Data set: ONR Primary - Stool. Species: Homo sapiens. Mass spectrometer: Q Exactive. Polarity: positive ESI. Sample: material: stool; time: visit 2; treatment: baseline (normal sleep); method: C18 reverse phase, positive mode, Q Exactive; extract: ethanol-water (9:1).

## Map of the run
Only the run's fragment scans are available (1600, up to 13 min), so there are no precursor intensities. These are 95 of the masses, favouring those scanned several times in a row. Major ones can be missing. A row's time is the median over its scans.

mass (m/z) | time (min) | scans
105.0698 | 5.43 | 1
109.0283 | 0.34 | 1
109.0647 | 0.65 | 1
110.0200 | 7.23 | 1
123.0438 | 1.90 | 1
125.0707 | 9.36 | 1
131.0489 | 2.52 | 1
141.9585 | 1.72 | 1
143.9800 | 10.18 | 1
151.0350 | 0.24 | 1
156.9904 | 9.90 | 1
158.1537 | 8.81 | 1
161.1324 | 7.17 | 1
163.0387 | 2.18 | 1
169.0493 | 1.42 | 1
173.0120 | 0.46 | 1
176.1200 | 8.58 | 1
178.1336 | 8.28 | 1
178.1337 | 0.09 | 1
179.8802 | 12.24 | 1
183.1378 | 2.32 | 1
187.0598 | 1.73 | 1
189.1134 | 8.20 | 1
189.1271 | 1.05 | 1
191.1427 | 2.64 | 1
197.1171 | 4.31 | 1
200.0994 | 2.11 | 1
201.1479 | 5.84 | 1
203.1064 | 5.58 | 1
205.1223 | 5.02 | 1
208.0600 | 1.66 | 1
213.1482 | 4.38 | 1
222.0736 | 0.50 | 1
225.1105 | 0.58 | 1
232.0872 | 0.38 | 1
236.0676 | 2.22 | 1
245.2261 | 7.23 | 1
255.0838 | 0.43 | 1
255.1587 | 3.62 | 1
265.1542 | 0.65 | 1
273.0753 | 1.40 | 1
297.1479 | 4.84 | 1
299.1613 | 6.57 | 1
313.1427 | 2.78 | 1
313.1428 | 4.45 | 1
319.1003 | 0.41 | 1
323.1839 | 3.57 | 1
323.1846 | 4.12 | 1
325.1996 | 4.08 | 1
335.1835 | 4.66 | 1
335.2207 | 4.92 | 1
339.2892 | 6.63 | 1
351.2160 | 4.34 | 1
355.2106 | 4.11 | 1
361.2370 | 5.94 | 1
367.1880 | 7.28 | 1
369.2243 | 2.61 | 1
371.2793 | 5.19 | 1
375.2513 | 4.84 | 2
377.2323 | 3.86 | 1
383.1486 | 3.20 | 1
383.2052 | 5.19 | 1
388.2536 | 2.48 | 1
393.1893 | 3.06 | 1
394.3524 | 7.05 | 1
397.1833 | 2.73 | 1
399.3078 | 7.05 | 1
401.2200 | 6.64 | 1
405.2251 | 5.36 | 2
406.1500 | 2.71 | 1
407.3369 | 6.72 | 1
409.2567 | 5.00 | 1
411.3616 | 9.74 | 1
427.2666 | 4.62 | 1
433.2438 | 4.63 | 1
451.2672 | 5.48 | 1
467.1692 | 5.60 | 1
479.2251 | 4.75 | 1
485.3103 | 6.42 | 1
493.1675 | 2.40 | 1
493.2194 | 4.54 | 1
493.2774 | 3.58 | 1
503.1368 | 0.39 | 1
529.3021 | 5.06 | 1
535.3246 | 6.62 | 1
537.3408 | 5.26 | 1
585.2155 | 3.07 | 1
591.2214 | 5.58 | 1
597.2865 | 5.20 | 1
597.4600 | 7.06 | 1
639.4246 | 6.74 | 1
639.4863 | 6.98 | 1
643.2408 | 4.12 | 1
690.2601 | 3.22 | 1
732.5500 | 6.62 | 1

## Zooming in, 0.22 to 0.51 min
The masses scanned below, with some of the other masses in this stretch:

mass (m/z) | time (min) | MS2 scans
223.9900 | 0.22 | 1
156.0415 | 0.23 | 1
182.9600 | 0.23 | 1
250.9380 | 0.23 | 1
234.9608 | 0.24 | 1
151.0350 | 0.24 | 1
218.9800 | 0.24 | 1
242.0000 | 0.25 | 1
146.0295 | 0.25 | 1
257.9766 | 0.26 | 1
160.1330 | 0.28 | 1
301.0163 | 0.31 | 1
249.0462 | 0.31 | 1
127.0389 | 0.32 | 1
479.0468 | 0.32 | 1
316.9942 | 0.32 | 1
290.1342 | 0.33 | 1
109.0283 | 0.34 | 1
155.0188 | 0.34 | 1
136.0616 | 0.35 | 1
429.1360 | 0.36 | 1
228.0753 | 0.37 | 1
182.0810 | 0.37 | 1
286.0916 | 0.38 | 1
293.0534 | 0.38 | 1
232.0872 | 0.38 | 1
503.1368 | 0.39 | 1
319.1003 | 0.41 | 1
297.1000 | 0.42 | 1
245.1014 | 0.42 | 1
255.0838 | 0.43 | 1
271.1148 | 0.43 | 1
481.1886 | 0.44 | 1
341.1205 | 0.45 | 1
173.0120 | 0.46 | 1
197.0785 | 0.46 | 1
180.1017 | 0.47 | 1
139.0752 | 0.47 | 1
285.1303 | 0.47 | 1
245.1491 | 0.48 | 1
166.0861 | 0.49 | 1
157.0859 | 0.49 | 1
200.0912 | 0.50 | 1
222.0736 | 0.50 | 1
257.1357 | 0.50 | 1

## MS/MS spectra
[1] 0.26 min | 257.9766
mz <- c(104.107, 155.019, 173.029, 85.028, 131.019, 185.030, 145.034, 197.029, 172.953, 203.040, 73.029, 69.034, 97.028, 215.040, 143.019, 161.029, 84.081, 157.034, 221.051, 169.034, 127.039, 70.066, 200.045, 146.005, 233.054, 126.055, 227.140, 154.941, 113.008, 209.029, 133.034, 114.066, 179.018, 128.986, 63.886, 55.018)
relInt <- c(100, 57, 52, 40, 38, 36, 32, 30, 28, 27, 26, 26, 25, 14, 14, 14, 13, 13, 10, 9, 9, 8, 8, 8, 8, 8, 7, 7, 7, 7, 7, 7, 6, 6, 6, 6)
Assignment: Unassigned.

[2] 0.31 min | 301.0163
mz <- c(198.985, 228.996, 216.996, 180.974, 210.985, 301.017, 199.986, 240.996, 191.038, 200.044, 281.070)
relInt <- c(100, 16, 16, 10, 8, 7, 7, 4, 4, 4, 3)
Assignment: Candidate ion formulas, none certain: C9H10NaO10+, score 0.67; C15H9O5S+, score 0.32. If right, neutral C9H10O10, [M+Na]+. Under C9H10NaO10+: peaks explained: 240.996 C7H6NaO8+, 228.996 C6H6NaO8+, 216.996 C5H6NaO8+, 210.985 C6H4NaO7+, 198.985 C5H4NaO7+.

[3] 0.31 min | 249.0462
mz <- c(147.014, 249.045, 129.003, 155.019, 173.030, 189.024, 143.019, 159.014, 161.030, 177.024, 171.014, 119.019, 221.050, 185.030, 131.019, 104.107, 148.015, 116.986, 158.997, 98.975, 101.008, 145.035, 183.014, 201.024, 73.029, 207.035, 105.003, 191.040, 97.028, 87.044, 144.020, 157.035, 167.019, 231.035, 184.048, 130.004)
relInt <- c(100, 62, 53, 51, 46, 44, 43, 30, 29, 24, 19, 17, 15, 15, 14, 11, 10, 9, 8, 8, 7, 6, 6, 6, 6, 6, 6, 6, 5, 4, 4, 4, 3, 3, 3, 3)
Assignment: Mass differences fit CO to 221.050, C2H4O2 to 189.024, CH2O2 + H2O to 185.030. Fragments with one fitting formula: 97.028 C5H5O2+.

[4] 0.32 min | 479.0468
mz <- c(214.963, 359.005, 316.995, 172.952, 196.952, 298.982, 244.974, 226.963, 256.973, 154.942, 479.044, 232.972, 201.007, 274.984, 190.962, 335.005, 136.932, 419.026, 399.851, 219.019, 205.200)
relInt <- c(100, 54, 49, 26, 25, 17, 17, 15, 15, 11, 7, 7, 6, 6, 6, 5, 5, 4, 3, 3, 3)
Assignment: Likely inorganic or metal-containing ion. (p = 0.80)

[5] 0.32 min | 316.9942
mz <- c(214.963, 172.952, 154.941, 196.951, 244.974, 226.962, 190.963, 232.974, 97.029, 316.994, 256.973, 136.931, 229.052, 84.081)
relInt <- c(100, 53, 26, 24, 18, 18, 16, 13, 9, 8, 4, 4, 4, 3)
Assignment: Likely inorganic or metal-containing ion. (p = 0.80)

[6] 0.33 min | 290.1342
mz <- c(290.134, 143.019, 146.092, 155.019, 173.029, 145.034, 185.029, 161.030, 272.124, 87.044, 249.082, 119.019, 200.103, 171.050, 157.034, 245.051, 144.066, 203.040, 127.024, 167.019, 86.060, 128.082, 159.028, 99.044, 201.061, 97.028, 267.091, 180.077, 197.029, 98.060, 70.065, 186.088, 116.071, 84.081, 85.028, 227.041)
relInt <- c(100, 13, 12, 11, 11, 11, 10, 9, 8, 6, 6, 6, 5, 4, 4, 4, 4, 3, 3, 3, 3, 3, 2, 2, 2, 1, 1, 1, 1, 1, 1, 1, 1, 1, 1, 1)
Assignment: Ion formula C11H20N3O6+; adduct and structure open. This scan alone may not settle the call.

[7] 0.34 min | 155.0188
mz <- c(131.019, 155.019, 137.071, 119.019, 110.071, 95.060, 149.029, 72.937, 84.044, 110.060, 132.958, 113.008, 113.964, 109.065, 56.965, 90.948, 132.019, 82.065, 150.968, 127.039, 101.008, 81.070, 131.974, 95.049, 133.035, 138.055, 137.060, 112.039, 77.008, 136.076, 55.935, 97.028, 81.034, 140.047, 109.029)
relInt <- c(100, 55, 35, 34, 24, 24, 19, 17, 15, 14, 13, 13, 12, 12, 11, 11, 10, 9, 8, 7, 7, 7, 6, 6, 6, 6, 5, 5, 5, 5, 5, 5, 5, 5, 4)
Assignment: Mass differences fit C2H2O to 113.008. Fragments with one fitting formula: 84.044 C4H6NO+.

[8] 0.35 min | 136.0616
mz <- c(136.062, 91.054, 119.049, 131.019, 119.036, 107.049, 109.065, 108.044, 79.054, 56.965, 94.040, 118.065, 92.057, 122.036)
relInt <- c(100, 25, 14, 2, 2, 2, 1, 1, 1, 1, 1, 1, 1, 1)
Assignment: Ion formula C5H6N5+; adduct and structure open.

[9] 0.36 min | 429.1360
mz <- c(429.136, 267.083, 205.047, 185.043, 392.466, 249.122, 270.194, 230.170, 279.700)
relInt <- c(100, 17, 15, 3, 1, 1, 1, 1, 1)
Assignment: Tentatively COc1cc(C(O)C(O)CO)cc(OC)c1OC1OC(CO)C(O)C(O)C1O or a related isomer (C17H26O11, [M+Na]+). (p = 0.67). Class: Organooxygen compounds.
Peak formulas, by exact mass:
- m/z 185.043 C6H10NaO5+
- m/z 205.047 C9H10NaO4+
- m/z 267.083 C11H16NaO6+
- m/z 429.136 precursor

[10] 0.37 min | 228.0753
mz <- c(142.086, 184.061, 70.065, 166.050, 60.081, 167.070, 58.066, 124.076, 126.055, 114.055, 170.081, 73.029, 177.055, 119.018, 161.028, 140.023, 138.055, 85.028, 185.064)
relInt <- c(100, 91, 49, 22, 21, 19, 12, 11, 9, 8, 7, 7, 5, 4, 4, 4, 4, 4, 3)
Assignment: Fragments with one fitting formula: 170.081 C8H12NO3+, 126.055 C6H8NO2+, 124.076 C7H10NO+, 73.029 C3H5O2+, 70.065 C4H8N+, 60.081 C3H10N+, 58.066 C3H8N+. Often a marker: 70.065 (proline immonium); isomers are possible.

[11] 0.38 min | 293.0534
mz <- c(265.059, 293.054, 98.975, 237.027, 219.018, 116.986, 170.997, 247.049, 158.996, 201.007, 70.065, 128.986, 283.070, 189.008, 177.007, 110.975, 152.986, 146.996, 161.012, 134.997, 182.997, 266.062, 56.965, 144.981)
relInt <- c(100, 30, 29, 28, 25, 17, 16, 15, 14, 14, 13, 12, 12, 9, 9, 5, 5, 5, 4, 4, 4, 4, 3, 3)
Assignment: Probably not a sample metabolite as such: calcium adduct ion, CaC9H17O8+. (p = 0.96)

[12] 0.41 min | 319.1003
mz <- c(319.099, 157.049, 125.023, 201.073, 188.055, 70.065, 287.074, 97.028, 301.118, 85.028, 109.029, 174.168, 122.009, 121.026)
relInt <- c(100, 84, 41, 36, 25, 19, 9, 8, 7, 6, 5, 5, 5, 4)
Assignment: Mass differences fit CH4O to 287.074. Fragments with one fitting formula: 157.049 C7H9O4+, 125.023 C6H5O3+, 109.029 C6H5O2+, 97.028 C5H5O2+, 85.028 C4H5O2+, 70.065 C4H8N+. Often a marker: 70.065 (proline immonium); isomers are possible.

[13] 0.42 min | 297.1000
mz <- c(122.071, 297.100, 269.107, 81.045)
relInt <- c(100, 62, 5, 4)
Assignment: Ion formula probably C12H17N4O3S+. (p = 0.78).
Peak formulas, by exact mass:
- m/z 122.071 C6H8N3+
- m/z 269.107 C11H17N4O2S+
- m/z 297.100 precursor

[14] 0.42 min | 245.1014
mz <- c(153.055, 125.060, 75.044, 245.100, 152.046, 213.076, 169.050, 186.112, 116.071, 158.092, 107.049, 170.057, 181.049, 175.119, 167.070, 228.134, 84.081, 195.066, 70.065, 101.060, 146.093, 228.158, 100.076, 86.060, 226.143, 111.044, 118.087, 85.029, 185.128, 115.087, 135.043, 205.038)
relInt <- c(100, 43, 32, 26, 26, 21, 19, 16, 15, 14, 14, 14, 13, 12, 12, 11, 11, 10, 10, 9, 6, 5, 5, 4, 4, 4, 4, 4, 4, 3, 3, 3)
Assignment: Mass differences fit CH4O to 213.076. Fragments with one fitting formula: 169.050 C8H9O4+, 153.055 C8H9O3+, 146.093 C5H12N3O2+, 125.060 C7H9O2+, 116.071 C5H10NO2+, 107.049 C7H7O+, 101.060 C5H9O2+, 84.081 C5H10N+, 75.044 C3H7O2+, 70.065 C4H8N+.

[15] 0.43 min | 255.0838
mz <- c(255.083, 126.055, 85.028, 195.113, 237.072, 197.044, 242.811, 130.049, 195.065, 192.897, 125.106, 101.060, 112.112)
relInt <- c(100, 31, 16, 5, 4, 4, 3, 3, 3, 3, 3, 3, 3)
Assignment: Ion formula probably C10H16NaO6+. Another ion of the same compound would help confirm this.

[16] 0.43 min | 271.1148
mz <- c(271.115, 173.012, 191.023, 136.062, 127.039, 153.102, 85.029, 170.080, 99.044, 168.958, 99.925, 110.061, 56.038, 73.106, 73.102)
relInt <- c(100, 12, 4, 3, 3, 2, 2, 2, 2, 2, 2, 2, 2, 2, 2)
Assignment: Fragments with one fitting formula: 153.102 C8H13N2O+, 99.044 C5H7O2+, 85.029 C4H5O2+.

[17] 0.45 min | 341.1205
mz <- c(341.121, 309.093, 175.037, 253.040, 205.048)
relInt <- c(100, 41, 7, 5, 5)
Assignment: Ion formula probably C14H22NaO8+.

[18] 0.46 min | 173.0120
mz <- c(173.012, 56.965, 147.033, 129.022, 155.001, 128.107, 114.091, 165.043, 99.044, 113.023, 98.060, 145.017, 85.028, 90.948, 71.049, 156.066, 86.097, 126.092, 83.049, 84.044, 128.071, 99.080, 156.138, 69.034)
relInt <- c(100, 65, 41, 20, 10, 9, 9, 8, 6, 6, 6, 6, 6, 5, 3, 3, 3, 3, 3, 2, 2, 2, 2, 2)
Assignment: Probably not a sample metabolite as such: calcium adduct ion, CaC5H9O4+. (p = 0.63)

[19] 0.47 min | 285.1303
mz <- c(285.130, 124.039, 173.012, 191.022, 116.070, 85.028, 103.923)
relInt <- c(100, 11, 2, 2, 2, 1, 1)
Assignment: Fragments with one fitting formula: 124.039 C6H6NO2+, 85.028 C4H5O2+.

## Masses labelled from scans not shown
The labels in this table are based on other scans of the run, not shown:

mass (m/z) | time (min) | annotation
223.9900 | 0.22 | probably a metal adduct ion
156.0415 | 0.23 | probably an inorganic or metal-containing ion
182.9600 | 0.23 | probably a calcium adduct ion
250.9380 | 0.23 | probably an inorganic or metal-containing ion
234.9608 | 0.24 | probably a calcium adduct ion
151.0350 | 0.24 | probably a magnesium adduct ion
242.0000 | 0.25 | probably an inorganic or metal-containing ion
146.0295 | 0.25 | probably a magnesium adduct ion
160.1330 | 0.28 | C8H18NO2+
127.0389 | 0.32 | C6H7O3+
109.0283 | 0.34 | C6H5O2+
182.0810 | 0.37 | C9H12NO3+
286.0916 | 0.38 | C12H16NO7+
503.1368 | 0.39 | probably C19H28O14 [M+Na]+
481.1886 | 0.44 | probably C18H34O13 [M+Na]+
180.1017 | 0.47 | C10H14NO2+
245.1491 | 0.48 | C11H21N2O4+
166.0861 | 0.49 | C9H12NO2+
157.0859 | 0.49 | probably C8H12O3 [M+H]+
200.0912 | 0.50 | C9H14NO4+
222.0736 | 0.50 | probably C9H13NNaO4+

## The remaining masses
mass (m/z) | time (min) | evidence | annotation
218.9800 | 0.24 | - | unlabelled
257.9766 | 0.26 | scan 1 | unlabelled
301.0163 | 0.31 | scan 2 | unlabelled
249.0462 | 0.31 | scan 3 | unlabelled
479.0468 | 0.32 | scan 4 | probably an inorganic or metal-containing ion
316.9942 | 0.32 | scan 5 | probably an inorganic or metal-containing ion
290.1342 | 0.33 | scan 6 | probably C11H20N3O6+
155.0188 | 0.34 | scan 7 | unlabelled
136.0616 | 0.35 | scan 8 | probably C5H6N5+
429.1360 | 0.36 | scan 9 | tentatively COc1cc(C(O)C(O)CO)cc(OC)c1OC1OC(CO)C(O)C(O)C1O or an isomer, C17H26O11 [M+Na]+
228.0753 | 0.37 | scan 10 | unlabelled
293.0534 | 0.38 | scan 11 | probably a calcium adduct ion
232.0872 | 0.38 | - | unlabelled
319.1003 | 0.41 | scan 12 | unlabelled
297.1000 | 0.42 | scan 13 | tentatively C12H17N4O3S+
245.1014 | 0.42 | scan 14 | unlabelled
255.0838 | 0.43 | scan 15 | tentatively C10H16NaO6+
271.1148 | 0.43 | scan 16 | unlabelled
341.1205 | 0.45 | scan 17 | tentatively C14H22NaO8+
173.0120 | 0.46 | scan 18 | probably a calcium adduct ion
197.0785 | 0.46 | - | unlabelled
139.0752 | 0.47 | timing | probably [M+H-H2O]+ of the molecule that gives 157.0859 (C8H12O3)
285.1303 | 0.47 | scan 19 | unlabelled
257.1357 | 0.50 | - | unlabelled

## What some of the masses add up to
- At 0.49 min, 2 masses probably come from one molecule, C8H12O3: 157.0859 [M+H]+ and 139.0752 [M+H-H2O]+.